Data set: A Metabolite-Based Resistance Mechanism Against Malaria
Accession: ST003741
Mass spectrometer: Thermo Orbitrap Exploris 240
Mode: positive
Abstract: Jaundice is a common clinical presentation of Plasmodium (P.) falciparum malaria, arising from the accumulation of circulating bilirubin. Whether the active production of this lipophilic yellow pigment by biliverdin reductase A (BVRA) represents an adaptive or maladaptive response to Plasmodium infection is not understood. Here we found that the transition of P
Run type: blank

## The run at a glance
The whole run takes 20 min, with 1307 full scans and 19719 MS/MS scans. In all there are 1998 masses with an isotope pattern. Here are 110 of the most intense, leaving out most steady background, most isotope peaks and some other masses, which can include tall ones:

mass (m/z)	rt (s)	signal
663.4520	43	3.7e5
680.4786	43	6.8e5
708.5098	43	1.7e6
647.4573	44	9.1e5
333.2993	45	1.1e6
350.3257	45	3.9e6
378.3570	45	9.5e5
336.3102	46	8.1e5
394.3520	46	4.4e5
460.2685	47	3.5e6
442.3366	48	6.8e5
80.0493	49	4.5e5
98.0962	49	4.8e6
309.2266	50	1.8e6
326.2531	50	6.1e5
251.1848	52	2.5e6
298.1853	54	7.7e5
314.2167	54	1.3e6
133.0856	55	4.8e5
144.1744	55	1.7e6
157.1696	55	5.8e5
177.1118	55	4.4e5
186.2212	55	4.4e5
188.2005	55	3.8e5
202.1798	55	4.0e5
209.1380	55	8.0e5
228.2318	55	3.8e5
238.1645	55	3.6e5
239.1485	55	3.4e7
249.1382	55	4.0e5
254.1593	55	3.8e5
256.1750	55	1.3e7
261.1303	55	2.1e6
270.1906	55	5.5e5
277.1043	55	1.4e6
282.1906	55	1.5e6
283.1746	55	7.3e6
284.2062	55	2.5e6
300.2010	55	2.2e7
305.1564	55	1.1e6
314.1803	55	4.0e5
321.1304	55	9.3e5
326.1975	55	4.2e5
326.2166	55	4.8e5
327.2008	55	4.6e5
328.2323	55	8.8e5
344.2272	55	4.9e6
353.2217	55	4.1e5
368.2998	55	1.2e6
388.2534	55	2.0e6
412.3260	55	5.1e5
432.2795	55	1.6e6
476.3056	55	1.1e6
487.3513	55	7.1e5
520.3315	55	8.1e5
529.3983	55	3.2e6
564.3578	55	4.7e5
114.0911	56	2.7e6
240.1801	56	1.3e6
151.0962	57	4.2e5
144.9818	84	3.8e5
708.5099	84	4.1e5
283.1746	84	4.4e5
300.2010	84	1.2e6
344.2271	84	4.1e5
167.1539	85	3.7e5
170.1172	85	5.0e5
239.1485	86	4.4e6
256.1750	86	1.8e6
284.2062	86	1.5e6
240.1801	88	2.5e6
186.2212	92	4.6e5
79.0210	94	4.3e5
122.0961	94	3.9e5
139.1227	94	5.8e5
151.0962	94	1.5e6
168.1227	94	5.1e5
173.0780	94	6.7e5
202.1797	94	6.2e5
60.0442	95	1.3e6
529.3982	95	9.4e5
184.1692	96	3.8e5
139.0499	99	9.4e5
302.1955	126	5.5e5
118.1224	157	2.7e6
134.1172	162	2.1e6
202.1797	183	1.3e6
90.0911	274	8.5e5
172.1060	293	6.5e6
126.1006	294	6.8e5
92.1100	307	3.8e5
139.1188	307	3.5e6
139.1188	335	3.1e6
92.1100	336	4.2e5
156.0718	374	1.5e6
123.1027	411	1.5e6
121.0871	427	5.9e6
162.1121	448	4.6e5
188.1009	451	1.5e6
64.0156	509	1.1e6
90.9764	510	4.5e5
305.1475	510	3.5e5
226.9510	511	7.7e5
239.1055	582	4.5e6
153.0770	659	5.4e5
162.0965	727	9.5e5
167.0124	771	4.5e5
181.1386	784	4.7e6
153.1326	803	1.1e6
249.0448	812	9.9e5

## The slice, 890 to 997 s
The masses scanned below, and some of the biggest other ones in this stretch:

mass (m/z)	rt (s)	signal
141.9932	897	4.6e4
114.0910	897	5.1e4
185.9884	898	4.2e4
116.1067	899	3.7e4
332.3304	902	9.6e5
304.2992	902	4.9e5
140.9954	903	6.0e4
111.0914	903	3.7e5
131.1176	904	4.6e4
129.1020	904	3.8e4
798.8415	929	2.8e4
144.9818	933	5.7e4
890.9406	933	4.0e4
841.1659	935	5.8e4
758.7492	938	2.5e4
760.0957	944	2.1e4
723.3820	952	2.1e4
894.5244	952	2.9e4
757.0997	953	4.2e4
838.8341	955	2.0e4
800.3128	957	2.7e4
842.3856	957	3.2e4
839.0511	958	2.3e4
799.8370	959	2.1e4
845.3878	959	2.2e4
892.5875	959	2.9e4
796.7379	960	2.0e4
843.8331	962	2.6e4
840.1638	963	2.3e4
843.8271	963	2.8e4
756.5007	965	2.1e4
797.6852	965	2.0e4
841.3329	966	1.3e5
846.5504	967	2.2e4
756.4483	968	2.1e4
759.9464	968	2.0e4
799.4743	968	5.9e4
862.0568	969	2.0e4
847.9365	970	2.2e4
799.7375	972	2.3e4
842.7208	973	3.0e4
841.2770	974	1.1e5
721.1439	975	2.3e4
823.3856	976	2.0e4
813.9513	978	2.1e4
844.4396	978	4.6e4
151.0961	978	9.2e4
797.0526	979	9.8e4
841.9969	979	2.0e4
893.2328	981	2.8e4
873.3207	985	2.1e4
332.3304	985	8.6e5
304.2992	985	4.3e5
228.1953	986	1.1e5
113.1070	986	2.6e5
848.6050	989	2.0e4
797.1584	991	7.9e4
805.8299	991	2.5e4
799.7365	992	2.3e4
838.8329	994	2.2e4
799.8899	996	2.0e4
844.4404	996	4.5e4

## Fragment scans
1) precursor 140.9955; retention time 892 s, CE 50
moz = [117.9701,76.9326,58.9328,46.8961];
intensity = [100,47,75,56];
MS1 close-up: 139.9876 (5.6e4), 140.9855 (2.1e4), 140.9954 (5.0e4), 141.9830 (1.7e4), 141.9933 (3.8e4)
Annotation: Reads as inorganic or metal-containing ion. A better scan would help confirm this. (p = 0.78)

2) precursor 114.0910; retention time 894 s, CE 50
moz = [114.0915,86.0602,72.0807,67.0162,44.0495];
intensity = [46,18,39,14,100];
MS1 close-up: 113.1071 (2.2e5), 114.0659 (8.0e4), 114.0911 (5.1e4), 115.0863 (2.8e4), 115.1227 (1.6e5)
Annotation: C6H12NO+; most likely C6H11NO as [M+H]+. No structure assigned. (p = 0.71) The spectrum may be mixed.
Assigned peaks: 114.0915 = precursor | 86.0602 = C4H8NO+ | 72.0807 = C4H10N+ | 44.0495 = C2H6N+
Ranked candidates: N-acetylpyrrolidine, CC(=O)N1CCCC1 as [M+H]+: 0.08 | 1-(2,3-dimethylaziridin-1-yl)ethanone, CC(=O)N1C(C)C1C as [M+H]+: 0.05 | N-ethyl-N-(2-hydroxyethyl)acetamide, CCN(CCO)C(C)=O as [M+H-H2O]+ (in silico): 0.04 | none of these: 0.83

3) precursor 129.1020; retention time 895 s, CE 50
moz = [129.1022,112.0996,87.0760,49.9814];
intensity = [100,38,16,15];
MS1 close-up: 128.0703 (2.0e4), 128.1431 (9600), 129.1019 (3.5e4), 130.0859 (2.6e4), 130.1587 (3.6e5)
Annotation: The ion is C6H13N2O+. (p = 0.92)

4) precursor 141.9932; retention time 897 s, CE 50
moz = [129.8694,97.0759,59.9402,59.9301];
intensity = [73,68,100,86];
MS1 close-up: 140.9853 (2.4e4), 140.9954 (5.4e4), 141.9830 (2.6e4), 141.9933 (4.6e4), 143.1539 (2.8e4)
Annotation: Reads as inorganic or metal-containing ion. (p = 0.65) The spectrum may be mixed.

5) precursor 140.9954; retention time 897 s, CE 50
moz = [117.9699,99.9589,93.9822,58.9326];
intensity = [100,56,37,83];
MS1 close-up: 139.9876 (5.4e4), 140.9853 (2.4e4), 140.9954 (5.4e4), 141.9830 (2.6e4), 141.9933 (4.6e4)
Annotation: Reads as inorganic or metal-containing ion. (p = 0.65)

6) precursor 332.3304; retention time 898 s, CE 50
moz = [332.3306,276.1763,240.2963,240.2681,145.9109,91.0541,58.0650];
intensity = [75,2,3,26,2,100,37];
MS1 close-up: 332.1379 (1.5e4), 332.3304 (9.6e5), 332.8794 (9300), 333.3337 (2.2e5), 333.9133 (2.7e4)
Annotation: The ion is C23H42N+. (p = 1.00). Class: Benzene and substituted derivatives.
Assigned peaks: 332.3306 = precursor | 240.2681 = C16H34N+ | 91.0541 = C7H7+ | 58.0650 = C3H8N+

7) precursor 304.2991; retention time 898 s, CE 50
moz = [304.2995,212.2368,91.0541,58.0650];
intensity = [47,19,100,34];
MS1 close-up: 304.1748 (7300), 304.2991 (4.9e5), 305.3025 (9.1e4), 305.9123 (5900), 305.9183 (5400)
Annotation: [M]+ of C21H38N: Benzododecinium, CCCCCCCCCCCC[N+](C)(C)Cc1ccccc1, or an isomer much like it. (p = 0.97). Class: Benzene and substituted derivatives.
Assigned peaks: 304.2995 = precursor | 212.2368 = C14H30N+ | 91.0541 = C7H7+ | 58.0650 = C3H8N+

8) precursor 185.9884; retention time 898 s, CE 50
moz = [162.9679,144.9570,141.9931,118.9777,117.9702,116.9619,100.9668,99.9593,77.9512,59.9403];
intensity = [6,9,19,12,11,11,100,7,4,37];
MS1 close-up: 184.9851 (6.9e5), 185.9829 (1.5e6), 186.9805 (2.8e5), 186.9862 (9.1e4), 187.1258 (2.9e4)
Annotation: Reads as inorganic or metal-containing ion. (p = 0.80) The spectrum may be mixed.

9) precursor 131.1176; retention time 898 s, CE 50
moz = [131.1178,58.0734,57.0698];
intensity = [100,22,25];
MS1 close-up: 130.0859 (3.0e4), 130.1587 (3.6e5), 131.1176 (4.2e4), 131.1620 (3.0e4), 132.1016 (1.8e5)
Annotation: C6H15N2O+; most likely C6H14N2O as [M+H]+. No structure assigned. (p = 0.73).
Assigned peaks: 131.1178 = precursor | 57.0698 = C4H9+

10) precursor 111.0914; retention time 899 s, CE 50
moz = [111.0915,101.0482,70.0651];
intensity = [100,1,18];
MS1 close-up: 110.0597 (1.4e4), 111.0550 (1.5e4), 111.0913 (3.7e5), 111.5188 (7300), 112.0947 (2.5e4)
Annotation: The ion is C6H11N2+. A better scan would help confirm this. (p = 0.97).
Assigned peaks: 111.0915 = precursor | 70.0651 = C4H8N+

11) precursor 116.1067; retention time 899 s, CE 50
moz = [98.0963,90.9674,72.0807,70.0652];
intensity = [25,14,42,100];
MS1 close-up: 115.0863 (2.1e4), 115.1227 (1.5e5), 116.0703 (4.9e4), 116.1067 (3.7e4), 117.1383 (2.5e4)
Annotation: The ion is C6H14NO+. (p = 1.00).
Assigned peaks: 98.0963 = C6H12N+ | 72.0807 = C4H10N+ | 70.0652 = C4H8N+

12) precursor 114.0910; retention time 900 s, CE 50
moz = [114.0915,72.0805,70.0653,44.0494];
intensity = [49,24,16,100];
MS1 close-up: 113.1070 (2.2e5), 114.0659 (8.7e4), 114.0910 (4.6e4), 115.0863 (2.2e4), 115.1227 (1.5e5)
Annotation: C6H12NO+; most likely C6H11NO as [M+H]+. No structure assigned. (p = 0.86) The spectrum may be mixed.
Assigned peaks: 114.0915 = precursor | 72.0805 = C4H10N+ | 70.0653 = C4H8N+ | 44.0494 = C2H6N+

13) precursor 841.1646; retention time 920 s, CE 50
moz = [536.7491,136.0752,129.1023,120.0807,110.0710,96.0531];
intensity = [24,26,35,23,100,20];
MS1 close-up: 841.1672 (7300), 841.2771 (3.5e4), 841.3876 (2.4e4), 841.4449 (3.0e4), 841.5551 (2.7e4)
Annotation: Not annotated. The spectrum may be mixed.

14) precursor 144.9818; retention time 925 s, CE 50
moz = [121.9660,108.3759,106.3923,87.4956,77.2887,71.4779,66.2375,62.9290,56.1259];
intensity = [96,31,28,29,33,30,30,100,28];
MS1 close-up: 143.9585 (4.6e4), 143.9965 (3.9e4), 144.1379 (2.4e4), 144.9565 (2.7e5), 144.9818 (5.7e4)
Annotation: Reads as inorganic or metal-containing ion. (p = 0.80) The spectrum may be mixed.

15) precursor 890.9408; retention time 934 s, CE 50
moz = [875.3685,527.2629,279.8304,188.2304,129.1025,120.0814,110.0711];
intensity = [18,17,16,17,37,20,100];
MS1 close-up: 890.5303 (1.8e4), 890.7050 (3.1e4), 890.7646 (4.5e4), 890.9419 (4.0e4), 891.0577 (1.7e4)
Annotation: No annotation. The spectrum may be mixed.

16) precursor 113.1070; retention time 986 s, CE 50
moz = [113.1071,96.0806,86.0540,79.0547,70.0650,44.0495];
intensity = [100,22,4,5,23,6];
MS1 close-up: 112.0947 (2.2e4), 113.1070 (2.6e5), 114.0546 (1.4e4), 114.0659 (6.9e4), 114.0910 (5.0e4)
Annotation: The ion is C6H13N2+. (p = 1.00).
Assigned peaks: 113.1071 = precursor | 96.0806 = C6H10N+ | 70.0650 = C4H8N+ | 44.0495 = C2H6N+
Ranked candidates for C6H12N2 [M+H]+: 2,4,5-trimethyl-2,3-dihydro-1H-imidazole, CC1=C(C)NC(C)N1: 0.06 | 5,6-dimethyl-1,2,3,6-tetrahydropyrazine, CC1=NCCNC1C: 0.06 | 1,2,3,6,7,8-hexahydro-1,4-diazocine, C1=NCCNCCC1: 0.06 | 1-[(2R)-pyrrolidin-2-yl]ethanimine, CC(=N)C1CCCN1: 0.03 | none of these: 0.79

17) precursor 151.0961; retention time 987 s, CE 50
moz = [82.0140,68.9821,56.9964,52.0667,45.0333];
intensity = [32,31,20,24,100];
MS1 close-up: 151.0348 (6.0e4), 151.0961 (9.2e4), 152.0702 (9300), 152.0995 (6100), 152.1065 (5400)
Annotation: The ion is C6H15O4+. (p = 0.94).
Assigned peaks: 56.9964 = C2HO2+ | 45.0333 = C2H5O+
Ranked candidates for C6H14O4 [M+H]+: Triethylene glycol, OCCOCCOCCO: 0.25 | none of these: 0.75

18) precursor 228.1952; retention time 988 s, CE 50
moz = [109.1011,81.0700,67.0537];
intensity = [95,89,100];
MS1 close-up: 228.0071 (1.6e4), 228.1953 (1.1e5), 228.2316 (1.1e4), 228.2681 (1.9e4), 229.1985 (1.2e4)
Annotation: The ion is C13H26NO2+. (p = 0.99).
Assigned peaks: 109.1011 = C8H13+ | 81.0700 = C6H9+ | 67.0537 = C5H7+

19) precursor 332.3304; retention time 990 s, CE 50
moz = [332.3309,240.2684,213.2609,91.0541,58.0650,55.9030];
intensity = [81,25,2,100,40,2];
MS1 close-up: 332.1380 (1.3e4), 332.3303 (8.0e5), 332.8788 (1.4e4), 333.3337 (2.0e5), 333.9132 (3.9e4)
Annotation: [M]+ of C23H42N: Benzyl-dimethyl-tetradecylammonium, CCCCCCCCCCCCCC[N+](C)(C)Cc1ccccc1, or an isomer much like it. (p = 0.96). Class: Benzene and substituted derivatives.
Assigned peaks: 332.3309 = precursor | 240.2684 = C16H34N+ | 91.0541 = C7H7+ | 58.0650 = C3H8N+

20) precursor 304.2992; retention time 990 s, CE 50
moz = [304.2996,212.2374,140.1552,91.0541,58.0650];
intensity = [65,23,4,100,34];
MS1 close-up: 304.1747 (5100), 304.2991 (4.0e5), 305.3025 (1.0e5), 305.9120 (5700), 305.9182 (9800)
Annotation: [M]+ of C21H38N: Benzododecinium, CCCCCCCCCCCC[N+](C)(C)Cc1ccccc1, or an isomer much like it. (p = 0.97). Class: Benzene and substituted derivatives.
Assigned peaks: 304.2996 = precursor | 212.2374 = C14H30N+ | 91.0541 = C7H7+ | 58.0650 = C3H8N+

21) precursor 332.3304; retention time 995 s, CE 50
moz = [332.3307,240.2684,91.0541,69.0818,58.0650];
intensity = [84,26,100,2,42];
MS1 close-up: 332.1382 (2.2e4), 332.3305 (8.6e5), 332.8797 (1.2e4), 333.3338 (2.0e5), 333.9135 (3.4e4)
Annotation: [M]+ of C23H42N: Benzyl-dimethyl-tetradecylammonium, CCCCCCCCCCCCCC[N+](C)(C)Cc1ccccc1, or an isomer much like it. (p = 0.97). Class: Benzene and substituted derivatives.
Assigned peaks: 332.3307 = precursor | 240.2684 = C16H34N+ | 91.0541 = C7H7+ | 58.0650 = C3H8N+

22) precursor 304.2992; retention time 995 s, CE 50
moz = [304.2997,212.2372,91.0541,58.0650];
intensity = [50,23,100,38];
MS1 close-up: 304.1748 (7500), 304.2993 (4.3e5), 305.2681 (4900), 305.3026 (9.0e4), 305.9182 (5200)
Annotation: [M]+ of C21H38N: Benzododecinium, CCCCCCCCCCCC[N+](C)(C)Cc1ccccc1, or an isomer much like it. (p = 0.97). Class: Benzene and substituted derivatives.
Assigned peaks: 304.2997 = precursor | 212.2372 = C14H30N+ | 91.0541 = C7H7+ | 58.0650 = C3H8N+

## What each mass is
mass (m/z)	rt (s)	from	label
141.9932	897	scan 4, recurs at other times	probably an inorganic or metal-containing ion (perhaps background, or a peak's tail)
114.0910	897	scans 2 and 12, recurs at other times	probably C6H11NO [M+H]+ (the spectrum may be mixed) (perhaps background, or a peak's tail)
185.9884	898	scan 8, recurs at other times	probably an inorganic or metal-containing ion (perhaps background, or a peak's tail)
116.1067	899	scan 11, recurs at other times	C6H14NO+ (perhaps background, or a peak's tail)
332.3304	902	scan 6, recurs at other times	C23H42N+ (perhaps background, or a peak's tail)
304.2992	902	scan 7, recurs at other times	Benzododecinium or an isomer, C21H38N [M]+, usually a lab contaminant (perhaps background, or a peak's tail)
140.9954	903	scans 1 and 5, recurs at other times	probably an inorganic or metal-containing ion (perhaps background, or a peak's tail)
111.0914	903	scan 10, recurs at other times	probably C6H11N2+ (perhaps background, or a peak's tail)
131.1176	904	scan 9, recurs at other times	probably C6H14N2O [M+H]+ (perhaps background, or a peak's tail)
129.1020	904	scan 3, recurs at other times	C6H13N2O+ (perhaps background, or a peak's tail)
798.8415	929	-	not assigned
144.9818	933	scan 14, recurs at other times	probably an inorganic or metal-containing ion (perhaps background, or a peak's tail)
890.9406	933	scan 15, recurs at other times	not assigned (perhaps background, or a peak's tail)
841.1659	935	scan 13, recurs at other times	not assigned (perhaps background, or a peak's tail)
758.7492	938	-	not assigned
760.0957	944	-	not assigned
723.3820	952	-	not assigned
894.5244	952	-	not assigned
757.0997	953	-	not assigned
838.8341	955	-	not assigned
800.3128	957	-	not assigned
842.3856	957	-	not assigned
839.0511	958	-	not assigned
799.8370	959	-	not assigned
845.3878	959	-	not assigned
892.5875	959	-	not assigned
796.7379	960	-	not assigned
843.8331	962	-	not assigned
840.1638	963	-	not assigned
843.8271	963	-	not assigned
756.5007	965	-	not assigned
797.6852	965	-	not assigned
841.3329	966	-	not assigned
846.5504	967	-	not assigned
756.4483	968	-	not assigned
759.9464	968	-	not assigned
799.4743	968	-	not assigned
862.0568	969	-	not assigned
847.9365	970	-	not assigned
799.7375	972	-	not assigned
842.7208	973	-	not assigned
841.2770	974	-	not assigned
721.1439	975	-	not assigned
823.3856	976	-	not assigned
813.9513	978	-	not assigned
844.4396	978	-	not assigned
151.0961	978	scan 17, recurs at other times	C6H15O4+ (perhaps background, or a peak's tail)
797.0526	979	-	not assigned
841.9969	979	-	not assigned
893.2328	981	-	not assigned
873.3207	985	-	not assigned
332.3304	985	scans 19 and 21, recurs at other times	Benzyl-dimethyl-tetradecylammonium or an isomer, C23H42N [M]+, usually a lab contaminant (perhaps background, or a peak's tail)
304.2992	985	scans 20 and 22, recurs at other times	Benzododecinium or an isomer, C21H38N [M]+, usually a lab contaminant (perhaps background, or a peak's tail)
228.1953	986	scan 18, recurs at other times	C13H26NO2+ (perhaps background, or a peak's tail)
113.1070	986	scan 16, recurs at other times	C6H13N2+ (perhaps background, or a peak's tail)
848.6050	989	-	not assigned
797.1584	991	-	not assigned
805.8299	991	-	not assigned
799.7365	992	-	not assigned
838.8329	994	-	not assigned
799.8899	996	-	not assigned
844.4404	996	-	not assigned